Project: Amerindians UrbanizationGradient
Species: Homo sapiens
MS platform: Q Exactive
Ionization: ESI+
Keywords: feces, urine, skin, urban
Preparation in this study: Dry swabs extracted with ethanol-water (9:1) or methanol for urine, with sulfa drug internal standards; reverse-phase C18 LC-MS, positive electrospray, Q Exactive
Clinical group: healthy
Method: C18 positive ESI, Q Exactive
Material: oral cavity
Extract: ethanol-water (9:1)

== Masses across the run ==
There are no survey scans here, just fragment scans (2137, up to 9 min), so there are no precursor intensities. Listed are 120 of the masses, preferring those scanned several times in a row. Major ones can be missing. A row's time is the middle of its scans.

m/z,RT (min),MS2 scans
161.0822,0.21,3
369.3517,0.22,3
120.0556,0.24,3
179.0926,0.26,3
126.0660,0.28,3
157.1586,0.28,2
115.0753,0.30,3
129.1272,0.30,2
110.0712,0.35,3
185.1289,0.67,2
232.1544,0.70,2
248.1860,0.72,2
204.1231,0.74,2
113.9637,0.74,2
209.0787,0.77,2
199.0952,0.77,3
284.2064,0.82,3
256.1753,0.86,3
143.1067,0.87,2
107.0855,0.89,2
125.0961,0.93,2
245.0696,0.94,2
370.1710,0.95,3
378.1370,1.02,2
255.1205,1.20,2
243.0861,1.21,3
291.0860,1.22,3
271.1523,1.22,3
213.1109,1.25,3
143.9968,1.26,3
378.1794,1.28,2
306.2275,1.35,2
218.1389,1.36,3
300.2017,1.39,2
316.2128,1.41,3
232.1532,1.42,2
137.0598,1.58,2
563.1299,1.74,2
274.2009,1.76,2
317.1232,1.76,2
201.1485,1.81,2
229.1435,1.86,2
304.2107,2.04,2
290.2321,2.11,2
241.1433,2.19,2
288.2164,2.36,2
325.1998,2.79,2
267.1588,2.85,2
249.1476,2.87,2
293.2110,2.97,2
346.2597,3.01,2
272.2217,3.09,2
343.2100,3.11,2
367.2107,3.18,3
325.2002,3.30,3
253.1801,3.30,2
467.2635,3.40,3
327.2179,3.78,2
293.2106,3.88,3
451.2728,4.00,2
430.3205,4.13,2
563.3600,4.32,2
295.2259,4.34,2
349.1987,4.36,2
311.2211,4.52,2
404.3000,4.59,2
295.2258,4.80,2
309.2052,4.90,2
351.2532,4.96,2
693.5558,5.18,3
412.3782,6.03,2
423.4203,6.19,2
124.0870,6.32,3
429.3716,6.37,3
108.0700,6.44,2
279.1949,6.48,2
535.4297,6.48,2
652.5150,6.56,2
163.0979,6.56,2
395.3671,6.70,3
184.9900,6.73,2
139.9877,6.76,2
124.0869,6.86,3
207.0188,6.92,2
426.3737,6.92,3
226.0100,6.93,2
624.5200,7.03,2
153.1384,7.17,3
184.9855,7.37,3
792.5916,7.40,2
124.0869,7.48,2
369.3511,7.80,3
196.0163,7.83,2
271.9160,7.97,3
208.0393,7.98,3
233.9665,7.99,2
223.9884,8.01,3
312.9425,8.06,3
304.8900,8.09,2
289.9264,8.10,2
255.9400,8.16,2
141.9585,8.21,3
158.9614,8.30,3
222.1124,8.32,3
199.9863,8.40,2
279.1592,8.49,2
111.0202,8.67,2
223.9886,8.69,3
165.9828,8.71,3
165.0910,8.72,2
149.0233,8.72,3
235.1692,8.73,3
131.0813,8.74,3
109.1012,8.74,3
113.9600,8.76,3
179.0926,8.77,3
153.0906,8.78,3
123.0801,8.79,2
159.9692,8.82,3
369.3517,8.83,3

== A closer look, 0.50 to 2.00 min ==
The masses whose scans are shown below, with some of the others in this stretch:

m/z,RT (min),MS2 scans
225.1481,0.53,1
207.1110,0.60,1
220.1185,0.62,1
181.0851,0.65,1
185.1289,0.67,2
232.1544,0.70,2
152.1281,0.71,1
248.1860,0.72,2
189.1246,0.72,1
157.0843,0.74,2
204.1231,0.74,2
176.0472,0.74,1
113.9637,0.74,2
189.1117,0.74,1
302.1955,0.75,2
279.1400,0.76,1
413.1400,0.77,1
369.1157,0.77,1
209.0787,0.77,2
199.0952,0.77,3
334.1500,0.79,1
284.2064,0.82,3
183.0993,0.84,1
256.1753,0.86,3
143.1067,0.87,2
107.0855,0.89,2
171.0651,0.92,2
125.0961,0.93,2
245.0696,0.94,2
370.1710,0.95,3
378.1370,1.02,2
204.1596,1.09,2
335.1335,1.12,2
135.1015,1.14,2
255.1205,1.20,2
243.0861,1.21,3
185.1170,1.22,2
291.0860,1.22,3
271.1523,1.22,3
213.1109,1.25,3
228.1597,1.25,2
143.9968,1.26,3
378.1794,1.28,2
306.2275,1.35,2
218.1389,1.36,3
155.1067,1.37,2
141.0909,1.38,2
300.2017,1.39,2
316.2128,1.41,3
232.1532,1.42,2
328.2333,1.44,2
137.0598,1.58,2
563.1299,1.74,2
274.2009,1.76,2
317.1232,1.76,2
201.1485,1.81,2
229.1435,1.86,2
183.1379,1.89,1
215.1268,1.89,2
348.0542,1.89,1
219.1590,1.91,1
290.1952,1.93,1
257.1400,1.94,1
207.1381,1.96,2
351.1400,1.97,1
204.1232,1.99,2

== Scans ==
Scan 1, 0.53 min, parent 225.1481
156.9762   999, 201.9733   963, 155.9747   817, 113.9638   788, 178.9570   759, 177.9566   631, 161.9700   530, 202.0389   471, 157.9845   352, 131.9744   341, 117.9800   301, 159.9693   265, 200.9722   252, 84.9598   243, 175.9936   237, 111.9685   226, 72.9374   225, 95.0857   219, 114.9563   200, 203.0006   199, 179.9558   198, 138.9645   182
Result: Best ion formula, uncertain: C13H21O3+. A better scan would help confirm this. Much of the strong signal is not assigned to this ion.

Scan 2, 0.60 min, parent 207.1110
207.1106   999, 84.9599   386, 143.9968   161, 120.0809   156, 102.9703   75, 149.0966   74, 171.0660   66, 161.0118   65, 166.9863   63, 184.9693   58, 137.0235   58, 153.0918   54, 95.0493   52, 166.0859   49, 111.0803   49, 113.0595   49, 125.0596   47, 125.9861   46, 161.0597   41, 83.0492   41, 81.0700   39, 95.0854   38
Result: Best ion formula, uncertain: C9H16N2NaO2+. Another ion of the same compound would help confirm this.

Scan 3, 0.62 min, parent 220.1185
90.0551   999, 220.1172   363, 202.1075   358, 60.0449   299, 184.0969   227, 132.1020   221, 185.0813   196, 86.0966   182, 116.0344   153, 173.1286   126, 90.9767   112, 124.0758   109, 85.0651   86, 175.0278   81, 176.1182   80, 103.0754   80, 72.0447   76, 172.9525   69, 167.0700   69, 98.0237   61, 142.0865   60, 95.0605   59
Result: Likely pantothenic acid, CC(C)(CO)C(O)C(=O)NCCC(=O)O (C9H17NO5, [M+H]+).
Structure candidates for C9H17NO5 [M+H]+, most likely first:
- pantothenic acid, CC(C)(CO)C(O)C(=O)NCCC(=O)O (0.80)
- other (0.20)
Assigned peaks:
- 60.0449: C2H6NO+
- 72.0447: C3H6NO+
- 85.0651: C5H9O+
- 86.0966: C5H12N+
- 90.0551: C3H8NO2+
- 98.0237: C4H4NO2+
- 103.0754: C5H11O2+
- 116.0344: C4H6NO3+
- 124.0758: C7H10NO+
- 132.1020: C6H14NO2+
- 142.0865: C7H12NO2+
- 167.0700: C9H11O3+
- 184.0969: C9H14NO3+
- 185.0813: C9H13O4+
- 202.1075: C9H16NO4+
- 220.1172: C9H18NO5+ (precursor)

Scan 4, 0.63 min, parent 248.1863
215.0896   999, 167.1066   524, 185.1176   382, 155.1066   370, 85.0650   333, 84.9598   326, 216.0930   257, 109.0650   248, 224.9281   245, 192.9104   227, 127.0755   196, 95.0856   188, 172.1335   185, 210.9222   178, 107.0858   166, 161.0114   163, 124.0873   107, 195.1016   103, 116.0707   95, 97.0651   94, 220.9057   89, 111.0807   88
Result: Likely formula C12H22O4 ([M+NH4]+, ion C12H26NO4+).

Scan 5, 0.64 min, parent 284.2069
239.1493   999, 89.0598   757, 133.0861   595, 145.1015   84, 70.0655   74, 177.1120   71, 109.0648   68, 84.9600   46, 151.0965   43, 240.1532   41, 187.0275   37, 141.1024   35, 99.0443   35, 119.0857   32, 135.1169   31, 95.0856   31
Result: Tentatively 3,6,9,12,15-Pentaoxaheptadecan-1-ol, CCOCCOCCOCCOCCOCCO (C12H26O6, [M+NH4]+). Class: Organooxygen compounds.
Structure candidates for C12H26O6 [M+NH4]+, most likely first:
- 3,6,9,12,15-Pentaoxaheptadecan-1-ol, CCOCCOCCOCCOCCOCCO (0.52)
- other (0.48)
Assigned peaks:
- 89.0598: C4H9O2+
- 109.0648: C7H9O+
- 145.1015: C11H13+
- 151.0965: C6H15O4+
- 239.1493: C10H23O6+

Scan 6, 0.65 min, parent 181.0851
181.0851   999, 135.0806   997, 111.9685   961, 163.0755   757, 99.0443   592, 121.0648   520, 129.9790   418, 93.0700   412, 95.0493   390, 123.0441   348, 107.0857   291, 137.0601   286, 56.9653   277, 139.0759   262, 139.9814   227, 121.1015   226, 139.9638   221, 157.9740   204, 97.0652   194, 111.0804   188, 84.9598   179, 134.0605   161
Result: Likely formula C10H12O3 ([M+H]+, ion C10H13O3+).
Assigned peaks:
- 93.0700: C7H9+
- 95.0493: C6H7O+
- 97.0652: C6H9O+
- 99.0443: C5H7O2+
- 107.0857: C8H11+
- 111.0804: C7H11O+
- 121.0648: C8H9O+
- 123.0441: C7H7O2+
- 135.0806: C9H11O+
- 137.0601: C8H9O2+
- 139.0759: C8H11O2+
- 163.0755: C10H11O2+
- 181.0851: C10H13O3+ (precursor)

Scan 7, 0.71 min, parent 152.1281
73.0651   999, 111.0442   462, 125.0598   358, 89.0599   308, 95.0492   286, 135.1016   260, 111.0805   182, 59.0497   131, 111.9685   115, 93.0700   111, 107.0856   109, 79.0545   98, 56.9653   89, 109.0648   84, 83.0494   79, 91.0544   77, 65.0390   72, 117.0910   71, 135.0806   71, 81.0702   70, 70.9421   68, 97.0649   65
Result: Tentatively 2-(2-Ethoxyethoxy)ethanol, CCOCCOCCO (C6H14O3, [M+NH4]+).
Structure candidates for C6H14O3 [M+NH4]+, most likely first:
- 2-(2-Ethoxyethoxy)ethanol, CCOCCOCCO (0.60)
- other (0.40)
Assigned peaks:
- 59.0497: C3H7O+
- 65.0390: C5H5+
- 73.0651: C4H9O+
- 81.0702: C6H9+
- 83.0494: C5H7O+
- 89.0599: C4H9O2+
- 117.0910: C6H13O2+
- 135.1016: C6H15O3+

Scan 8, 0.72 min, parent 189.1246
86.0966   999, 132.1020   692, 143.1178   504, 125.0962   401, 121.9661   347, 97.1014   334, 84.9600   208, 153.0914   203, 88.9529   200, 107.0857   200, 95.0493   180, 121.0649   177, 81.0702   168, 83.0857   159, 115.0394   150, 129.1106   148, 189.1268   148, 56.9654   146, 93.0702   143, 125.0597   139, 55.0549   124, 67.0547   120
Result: Best ion formula, uncertain: C8H17N2O3+. A better scan would help confirm this.
Assigned peaks:
- 55.0549: C4H7+
- 67.0547: C5H7+
- 81.0702: C6H9+
- 83.0857: C6H11+
- 86.0966: C5H12N+
- 93.0702: C7H9+
- 95.0493: C6H7O+
- 97.1014: C7H13+
- 115.0394: C5H7O3+
- 125.0597: C7H9O2+
- 132.1020: C6H14NO2+
- 143.1178: C7H15N2O+

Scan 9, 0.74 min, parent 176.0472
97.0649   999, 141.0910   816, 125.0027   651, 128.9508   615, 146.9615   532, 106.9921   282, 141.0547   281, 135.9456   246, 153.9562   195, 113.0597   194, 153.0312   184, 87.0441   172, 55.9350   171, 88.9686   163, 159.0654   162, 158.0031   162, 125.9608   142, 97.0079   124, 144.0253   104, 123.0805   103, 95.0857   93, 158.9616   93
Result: Fragments with one fitting formula: 97.0649 C6H9O+, 95.0857 C7H11+, 87.0441 C4H7O2+. No formula scored well. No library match.

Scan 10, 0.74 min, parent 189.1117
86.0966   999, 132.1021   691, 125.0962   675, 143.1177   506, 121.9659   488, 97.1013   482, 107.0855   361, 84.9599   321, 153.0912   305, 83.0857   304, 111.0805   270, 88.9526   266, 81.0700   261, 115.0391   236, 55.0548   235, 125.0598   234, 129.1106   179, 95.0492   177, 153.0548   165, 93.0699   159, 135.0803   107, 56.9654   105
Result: Mass differences fit 2 H2O to 153.0912, 3 H2O to 135.0803, CH2O2 + H2O to 125.0962. Fragments with one fitting formula: 132.1021 C6H14NO2+, 125.0962 C8H13O+, 115.0391 C5H7O3+, 97.1013 C7H13+, 86.0966 C5H12N+, 83.0857 C6H11+, 81.0700 C6H9+, 55.0548 C4H7+. Commonly read as 86.0966 (leucine or isoleucine immonium), though other structures fit. No formula scored well. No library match.

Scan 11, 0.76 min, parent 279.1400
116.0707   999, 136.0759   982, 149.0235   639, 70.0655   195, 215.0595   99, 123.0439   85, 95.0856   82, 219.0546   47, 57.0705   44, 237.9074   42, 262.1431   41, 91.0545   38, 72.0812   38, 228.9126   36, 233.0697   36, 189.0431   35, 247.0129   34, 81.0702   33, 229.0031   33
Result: Fragments with one fitting formula: 95.0856 C7H11+, 70.0655 C4H8N+. Commonly read as 70.0655 (proline immonium), though other structures fit. No formula scored well. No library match.

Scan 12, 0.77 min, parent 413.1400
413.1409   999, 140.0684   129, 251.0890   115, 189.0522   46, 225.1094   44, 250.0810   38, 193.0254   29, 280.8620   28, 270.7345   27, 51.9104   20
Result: Likely formula C17H26O10 ([M+Na]+, ion C17H26NaO10+).
Structure candidates for C17H26O10 [M+Na]+, most likely first:
- COc1cc(CC(O)CO)cc(OC)c1OC1OC(CO)C(O)C(O)C1O (0.51)
- other (0.49)
Assigned peaks:
- 189.0522: C9H10NaO3+
- 225.1094: C10H18NaO4+
- 250.0810: C11H15NaO5+•
- 251.0890: C11H16NaO5+
- 413.1409: C17H26NaO10+ (precursor)

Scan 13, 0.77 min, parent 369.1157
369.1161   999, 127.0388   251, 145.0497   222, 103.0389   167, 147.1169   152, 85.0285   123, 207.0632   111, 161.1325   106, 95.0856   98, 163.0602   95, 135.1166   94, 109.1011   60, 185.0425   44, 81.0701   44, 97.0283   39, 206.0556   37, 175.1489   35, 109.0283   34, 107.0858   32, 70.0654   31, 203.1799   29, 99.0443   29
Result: Mass differences fit C6H10O5 to 207.0632. Fragments with one fitting formula: 161.1325 C12H17+, 147.1169 C11H15+, 109.1011 C8H13+, 107.0858 C8H11+, 103.0389 C4H7O3+, 99.0443 C5H7O2+, 95.0856 C7H11+, 85.0285 C4H5O2+, 81.0701 C6H9+, 70.0654 C4H8N+. No formula scored well. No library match.

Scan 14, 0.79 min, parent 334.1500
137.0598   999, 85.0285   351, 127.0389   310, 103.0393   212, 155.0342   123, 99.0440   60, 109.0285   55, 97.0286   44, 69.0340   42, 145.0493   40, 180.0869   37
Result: Likely 2-Hydroxy-4-(2-hydroxyethyl)phenyl-beta-D-glucopyranoside, OCCc1ccc(OC2OC(CO)C(O)C(O)C2O)c(O)c1 or a close isomer (C14H20O8, [M+NH4]+). Class: Organooxygen compounds.
Structure candidates for C14H20O8 [M+NH4]+, most likely first:
- 2-Hydroxy-4-(2-hydroxyethyl)phenyl-beta-D-glucopyranoside, OCCc1ccc(OC2OC(CO)C(O)C(O)C2O)c(O)c1 (0.11)
- Hydroxytyrosol 1-O-glucoside, OCC1OC(OCCc2ccc(O)c(O)c2)C(O)C(O)C1O (0.08)
- Cimidahurinine, OCCc1ccc(O)c(OC2OC(CO)C(O)C(O)C2O)c1 (0.05)
- other (0.76)
Assigned peaks:
- 69.0340: C4H5O+
- 85.0285: C4H5O2+
- 97.0286: C5H5O2+
- 99.0440: C5H7O2+
- 103.0393: C4H7O3+
- 109.0285: C6H5O2+
- 127.0389: C6H7O3+
- 137.0598: C8H9O2+
- 155.0342: C7H7O4+

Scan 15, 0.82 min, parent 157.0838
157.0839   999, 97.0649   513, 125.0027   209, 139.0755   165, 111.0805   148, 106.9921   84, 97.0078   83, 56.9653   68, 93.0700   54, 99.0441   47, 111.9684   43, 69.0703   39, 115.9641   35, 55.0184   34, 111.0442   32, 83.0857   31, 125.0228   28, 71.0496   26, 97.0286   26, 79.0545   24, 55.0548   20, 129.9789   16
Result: Elutes with scan 7, and together they fit one molecule, C6H14O3, as [M+NH4]+ there and [M+Na]+ here. That would make the ion C6H14NaO3+.

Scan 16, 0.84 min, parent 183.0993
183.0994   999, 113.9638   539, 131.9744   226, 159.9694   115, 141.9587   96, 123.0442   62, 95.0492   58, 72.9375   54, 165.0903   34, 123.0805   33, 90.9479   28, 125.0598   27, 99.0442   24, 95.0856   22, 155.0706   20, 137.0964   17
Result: Best ion formula, uncertain: C6H11N6O+. A better scan would help confirm this.

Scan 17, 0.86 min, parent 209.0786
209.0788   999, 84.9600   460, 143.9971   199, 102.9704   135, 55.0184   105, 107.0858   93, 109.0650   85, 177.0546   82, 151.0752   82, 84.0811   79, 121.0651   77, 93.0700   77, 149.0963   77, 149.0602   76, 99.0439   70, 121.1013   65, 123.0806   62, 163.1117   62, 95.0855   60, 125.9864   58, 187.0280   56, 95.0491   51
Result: Fragments with one fitting formula: 123.0806 C8H11O+, 109.0650 C7H9O+, 107.0858 C8H11+, 95.0855 C7H11+, 93.0700 C7H9+, 55.0184 C3H3O+. No formula scored well. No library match.

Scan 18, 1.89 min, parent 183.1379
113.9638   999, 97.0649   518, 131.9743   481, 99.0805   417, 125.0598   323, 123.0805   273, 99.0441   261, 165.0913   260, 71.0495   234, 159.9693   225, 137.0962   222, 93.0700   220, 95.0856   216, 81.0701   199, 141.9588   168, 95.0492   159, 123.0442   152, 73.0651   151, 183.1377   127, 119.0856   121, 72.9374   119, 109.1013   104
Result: Likely formula C11H18O2 ([M+H]+, ion C11H19O2+).
Assigned peaks:
- 71.0495: C4H7O+
- 73.0651: C4H9O+
- 81.0701: C6H9+
- 93.0700: C7H9+
- 95.0492: C6H7O+
- 95.0856: C7H11+
- 97.0649: C6H9O+
- 99.0441: C5H7O2+
- 99.0805: C6H11O+
- 109.1013: C8H13+
- 119.0856: C9H11+
- 123.0805: C8H11O+
- 125.0598: C7H9O2+
- 137.0962: C9H13O+
- 183.1377: C11H19O2+ (precursor)

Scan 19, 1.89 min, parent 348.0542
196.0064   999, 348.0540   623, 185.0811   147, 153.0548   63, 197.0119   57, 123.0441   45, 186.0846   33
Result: Formula candidates: C16H14NO6S+, score 0.64. If right, neutral C16H13NO6S, [M+H]+. Under C16H14NO6S+: assigned ions: 196.0064 C8H6NO3S+, 153.0548 C8H9O3+, 123.0441 C7H7O2+. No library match.

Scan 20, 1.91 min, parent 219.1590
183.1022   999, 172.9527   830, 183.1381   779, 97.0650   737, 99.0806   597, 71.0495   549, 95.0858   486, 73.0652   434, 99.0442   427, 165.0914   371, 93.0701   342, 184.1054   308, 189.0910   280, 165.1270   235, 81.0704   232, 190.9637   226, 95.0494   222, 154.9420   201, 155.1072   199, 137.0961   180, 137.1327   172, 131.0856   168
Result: Likely formula C11H22O4 ([M+H]+, ion C11H23O4+).
Assigned peaks:
- 71.0495: C4H7O+
- 73.0652: C4H9O+
- 81.0704: C6H9+
- 93.0701: C7H9+
- 95.0494: C6H7O+
- 95.0858: C7H11+
- 97.0650: C6H9O+
- 99.0442: C5H7O2+
- 99.0806: C6H11O+
- 131.0856: C10H11+
- 137.0961: C9H13O+
- 137.1327: C10H17+
- 155.1072: C9H15O2+
- 165.1270: C11H17O+
- 183.1381: C11H19O2+

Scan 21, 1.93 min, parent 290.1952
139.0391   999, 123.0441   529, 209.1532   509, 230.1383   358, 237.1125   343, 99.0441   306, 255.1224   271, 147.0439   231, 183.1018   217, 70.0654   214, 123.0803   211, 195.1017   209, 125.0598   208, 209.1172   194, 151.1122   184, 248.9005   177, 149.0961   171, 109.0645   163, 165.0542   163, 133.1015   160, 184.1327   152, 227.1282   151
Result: Best ion formula, uncertain: C14H28NO5+. A better scan would help confirm this.
Assigned peaks:
- 70.0654: C4H8N+
- 99.0441: C5H7O2+
- 109.0645: C7H9O+
- 123.0441: C7H7O2+
- 123.0803: C8H11O+
- 125.0598: C7H9O2+
- 139.0391: C7H7O3+
- 147.0439: C9H7O2+
- 149.0961: C10H13O+
- 151.1122: C10H15O+
- 184.1327: C10H18NO2+
- 195.1017: C11H15O3+
- 209.1172: C12H17O3+
- 209.1532: C13H21O2+
- 227.1282: C12H19O4+
- 230.1383: C11H20NO4+

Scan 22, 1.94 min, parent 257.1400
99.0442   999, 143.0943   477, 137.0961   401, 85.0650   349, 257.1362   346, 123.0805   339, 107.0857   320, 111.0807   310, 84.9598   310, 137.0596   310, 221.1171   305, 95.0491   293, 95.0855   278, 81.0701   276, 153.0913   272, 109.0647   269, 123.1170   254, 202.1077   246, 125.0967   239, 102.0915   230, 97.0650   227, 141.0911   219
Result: Likely formula C13H20O5 ([M+H]+, ion C13H21O5+). A better scan would help confirm this.
Structure candidates for C13H20O5 [M+H]+, most likely first:
- 2-[4-(3-Hydroxypropyl)-2-methoxyphenoxy]-1,3-propanediol, COc1cc(CCCO)ccc1OC(CO)CO (0.18)
- other (0.82)
Assigned peaks:
- 81.0701: C6H9+
- 85.0650: C5H9O+
- 95.0491: C6H7O+
- 95.0855: C7H11+
- 97.0650: C6H9O+
- 99.0442: C5H7O2+
- 107.0857: C8H11+
- 109.0647: C7H9O+
- 111.0807: C7H11O+
- 123.0805: C8H11O+
- 123.1170: C9H15+
- 125.0967: C8H13O+
- 137.0596: C8H9O2+
- 137.0961: C9H13O+
- 141.0911: C8H13O2+
- 153.0913: C9H13O2+
- 221.1171: C13H17O3+
- 257.1362: C13H21O5+ (precursor)

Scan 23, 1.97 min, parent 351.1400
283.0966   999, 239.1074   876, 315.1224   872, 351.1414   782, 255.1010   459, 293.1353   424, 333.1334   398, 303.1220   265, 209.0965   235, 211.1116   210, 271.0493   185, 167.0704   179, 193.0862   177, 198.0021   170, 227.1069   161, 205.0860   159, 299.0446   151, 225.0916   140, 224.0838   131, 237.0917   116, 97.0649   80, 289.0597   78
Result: Fragments with one fitting formula: 97.0649 C6H9O+. No formula scored well. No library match.

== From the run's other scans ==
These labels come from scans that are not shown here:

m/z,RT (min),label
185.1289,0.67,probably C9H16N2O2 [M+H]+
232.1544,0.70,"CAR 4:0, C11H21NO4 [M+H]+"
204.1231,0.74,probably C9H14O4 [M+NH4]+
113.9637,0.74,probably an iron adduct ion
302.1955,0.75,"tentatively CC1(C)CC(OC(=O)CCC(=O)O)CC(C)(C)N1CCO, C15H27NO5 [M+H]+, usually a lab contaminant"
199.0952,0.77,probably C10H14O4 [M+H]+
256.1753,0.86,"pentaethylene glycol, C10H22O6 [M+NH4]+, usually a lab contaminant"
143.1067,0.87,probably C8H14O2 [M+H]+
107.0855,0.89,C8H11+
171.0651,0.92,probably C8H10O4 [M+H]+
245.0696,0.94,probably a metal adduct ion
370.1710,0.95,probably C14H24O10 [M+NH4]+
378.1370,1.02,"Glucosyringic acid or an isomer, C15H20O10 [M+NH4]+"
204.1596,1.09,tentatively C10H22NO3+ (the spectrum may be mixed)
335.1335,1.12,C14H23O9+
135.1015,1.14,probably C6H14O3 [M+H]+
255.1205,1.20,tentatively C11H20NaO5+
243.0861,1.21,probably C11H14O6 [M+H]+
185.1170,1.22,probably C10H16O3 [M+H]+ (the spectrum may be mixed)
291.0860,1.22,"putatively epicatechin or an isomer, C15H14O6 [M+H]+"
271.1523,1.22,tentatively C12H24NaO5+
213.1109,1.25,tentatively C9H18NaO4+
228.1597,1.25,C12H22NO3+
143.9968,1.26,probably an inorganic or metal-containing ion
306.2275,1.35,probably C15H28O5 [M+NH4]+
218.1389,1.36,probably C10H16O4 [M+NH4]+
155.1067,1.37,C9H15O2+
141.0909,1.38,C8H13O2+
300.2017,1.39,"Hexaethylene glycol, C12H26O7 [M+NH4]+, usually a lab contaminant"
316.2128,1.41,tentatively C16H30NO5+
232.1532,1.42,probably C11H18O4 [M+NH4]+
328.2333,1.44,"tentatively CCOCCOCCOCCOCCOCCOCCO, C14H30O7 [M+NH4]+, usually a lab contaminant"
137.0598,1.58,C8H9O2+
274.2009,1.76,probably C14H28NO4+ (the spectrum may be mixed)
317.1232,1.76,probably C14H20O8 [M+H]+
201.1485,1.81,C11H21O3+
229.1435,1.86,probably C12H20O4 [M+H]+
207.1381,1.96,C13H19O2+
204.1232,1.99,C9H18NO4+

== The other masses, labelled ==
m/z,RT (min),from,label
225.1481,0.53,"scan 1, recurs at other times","tentatively C13H21O3+ (the spectrum may be mixed) (perhaps background, or a peak's tail)"
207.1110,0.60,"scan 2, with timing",probably [M+Na]+ of the molecule that gives 185.1289 (C9H16N2O2)
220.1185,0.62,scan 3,"likely pantothenic acid, C9H17NO5 [M+H]+"
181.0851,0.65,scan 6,probably C10H12O3 [M+H]+
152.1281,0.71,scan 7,"tentatively 2-(2-Ethoxyethoxy)ethanol, C6H14O3 [M+NH4]+, usually a lab contaminant"
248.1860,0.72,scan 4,probably C12H22O4 [M+NH4]+
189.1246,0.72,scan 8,tentatively C8H17N2O3+
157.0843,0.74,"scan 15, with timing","probably [M+Na]+ of the molecule that gives 152.1281 (tentatively 2-(2-Ethoxyethoxy)ethanol), usually a lab contaminant"
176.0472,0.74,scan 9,no label
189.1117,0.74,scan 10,no label
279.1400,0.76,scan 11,no label
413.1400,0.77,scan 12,probably C17H26O10 [M+Na]+
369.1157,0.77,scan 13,no label
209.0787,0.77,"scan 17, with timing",probably [M+Na]+ of the molecule that gives 204.1231 (C9H14O4)
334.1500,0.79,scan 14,"likely 2-Hydroxy-4-(2-hydroxyethyl)phenyl-beta-D-glucopyranoside or an isomer, C14H20O8 [M+NH4]+"
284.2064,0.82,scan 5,"tentatively 3,6,9,12,15-Pentaoxaheptadecan-1-ol, C12H26O6 [M+NH4]+, usually a lab contaminant"
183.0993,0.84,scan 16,tentatively C6H11N6O+
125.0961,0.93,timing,probably [M+H-H2O]+ of the molecule that gives 143.1067 (C8H14O2)
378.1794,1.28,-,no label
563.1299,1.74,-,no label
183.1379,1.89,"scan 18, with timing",probably [M+H-2H2O]+ of the molecule that gives 219.1590 (C11H22O4)
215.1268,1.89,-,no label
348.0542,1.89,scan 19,no label
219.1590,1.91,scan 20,probably C11H22O4 [M+H]+
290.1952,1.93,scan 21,tentatively C14H28NO5+
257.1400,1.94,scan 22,probably C13H20O5 [M+H]+
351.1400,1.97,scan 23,no label

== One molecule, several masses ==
- At 0.67 min, 2 masses probably come from one molecule, C9H16N2O2: 185.1289 [M+H]+ and 207.1110 [M+Na]+.
- At 0.71 min, 2 masses probably come from one molecule, tentatively 2-(2-Ethoxyethoxy)ethanol (C6H14O3), usually a lab contaminant: 152.1281 [M+NH4]+ and 157.0843 [M+Na]+.
- At 0.74 min, 2 masses probably come from one molecule, C9H14O4: 204.1231 [M+NH4]+ and 209.0787 [M+Na]+.
- At 0.87 min, 2 masses probably come from one molecule, C8H14O2: 143.1067 [M+H]+ and 125.0961 [M+H-H2O]+.
- At 1.91 min, 2 masses probably come from one molecule, C11H22O4: 219.1590 [M+H]+ and 183.1379 [M+H-2H2O]+.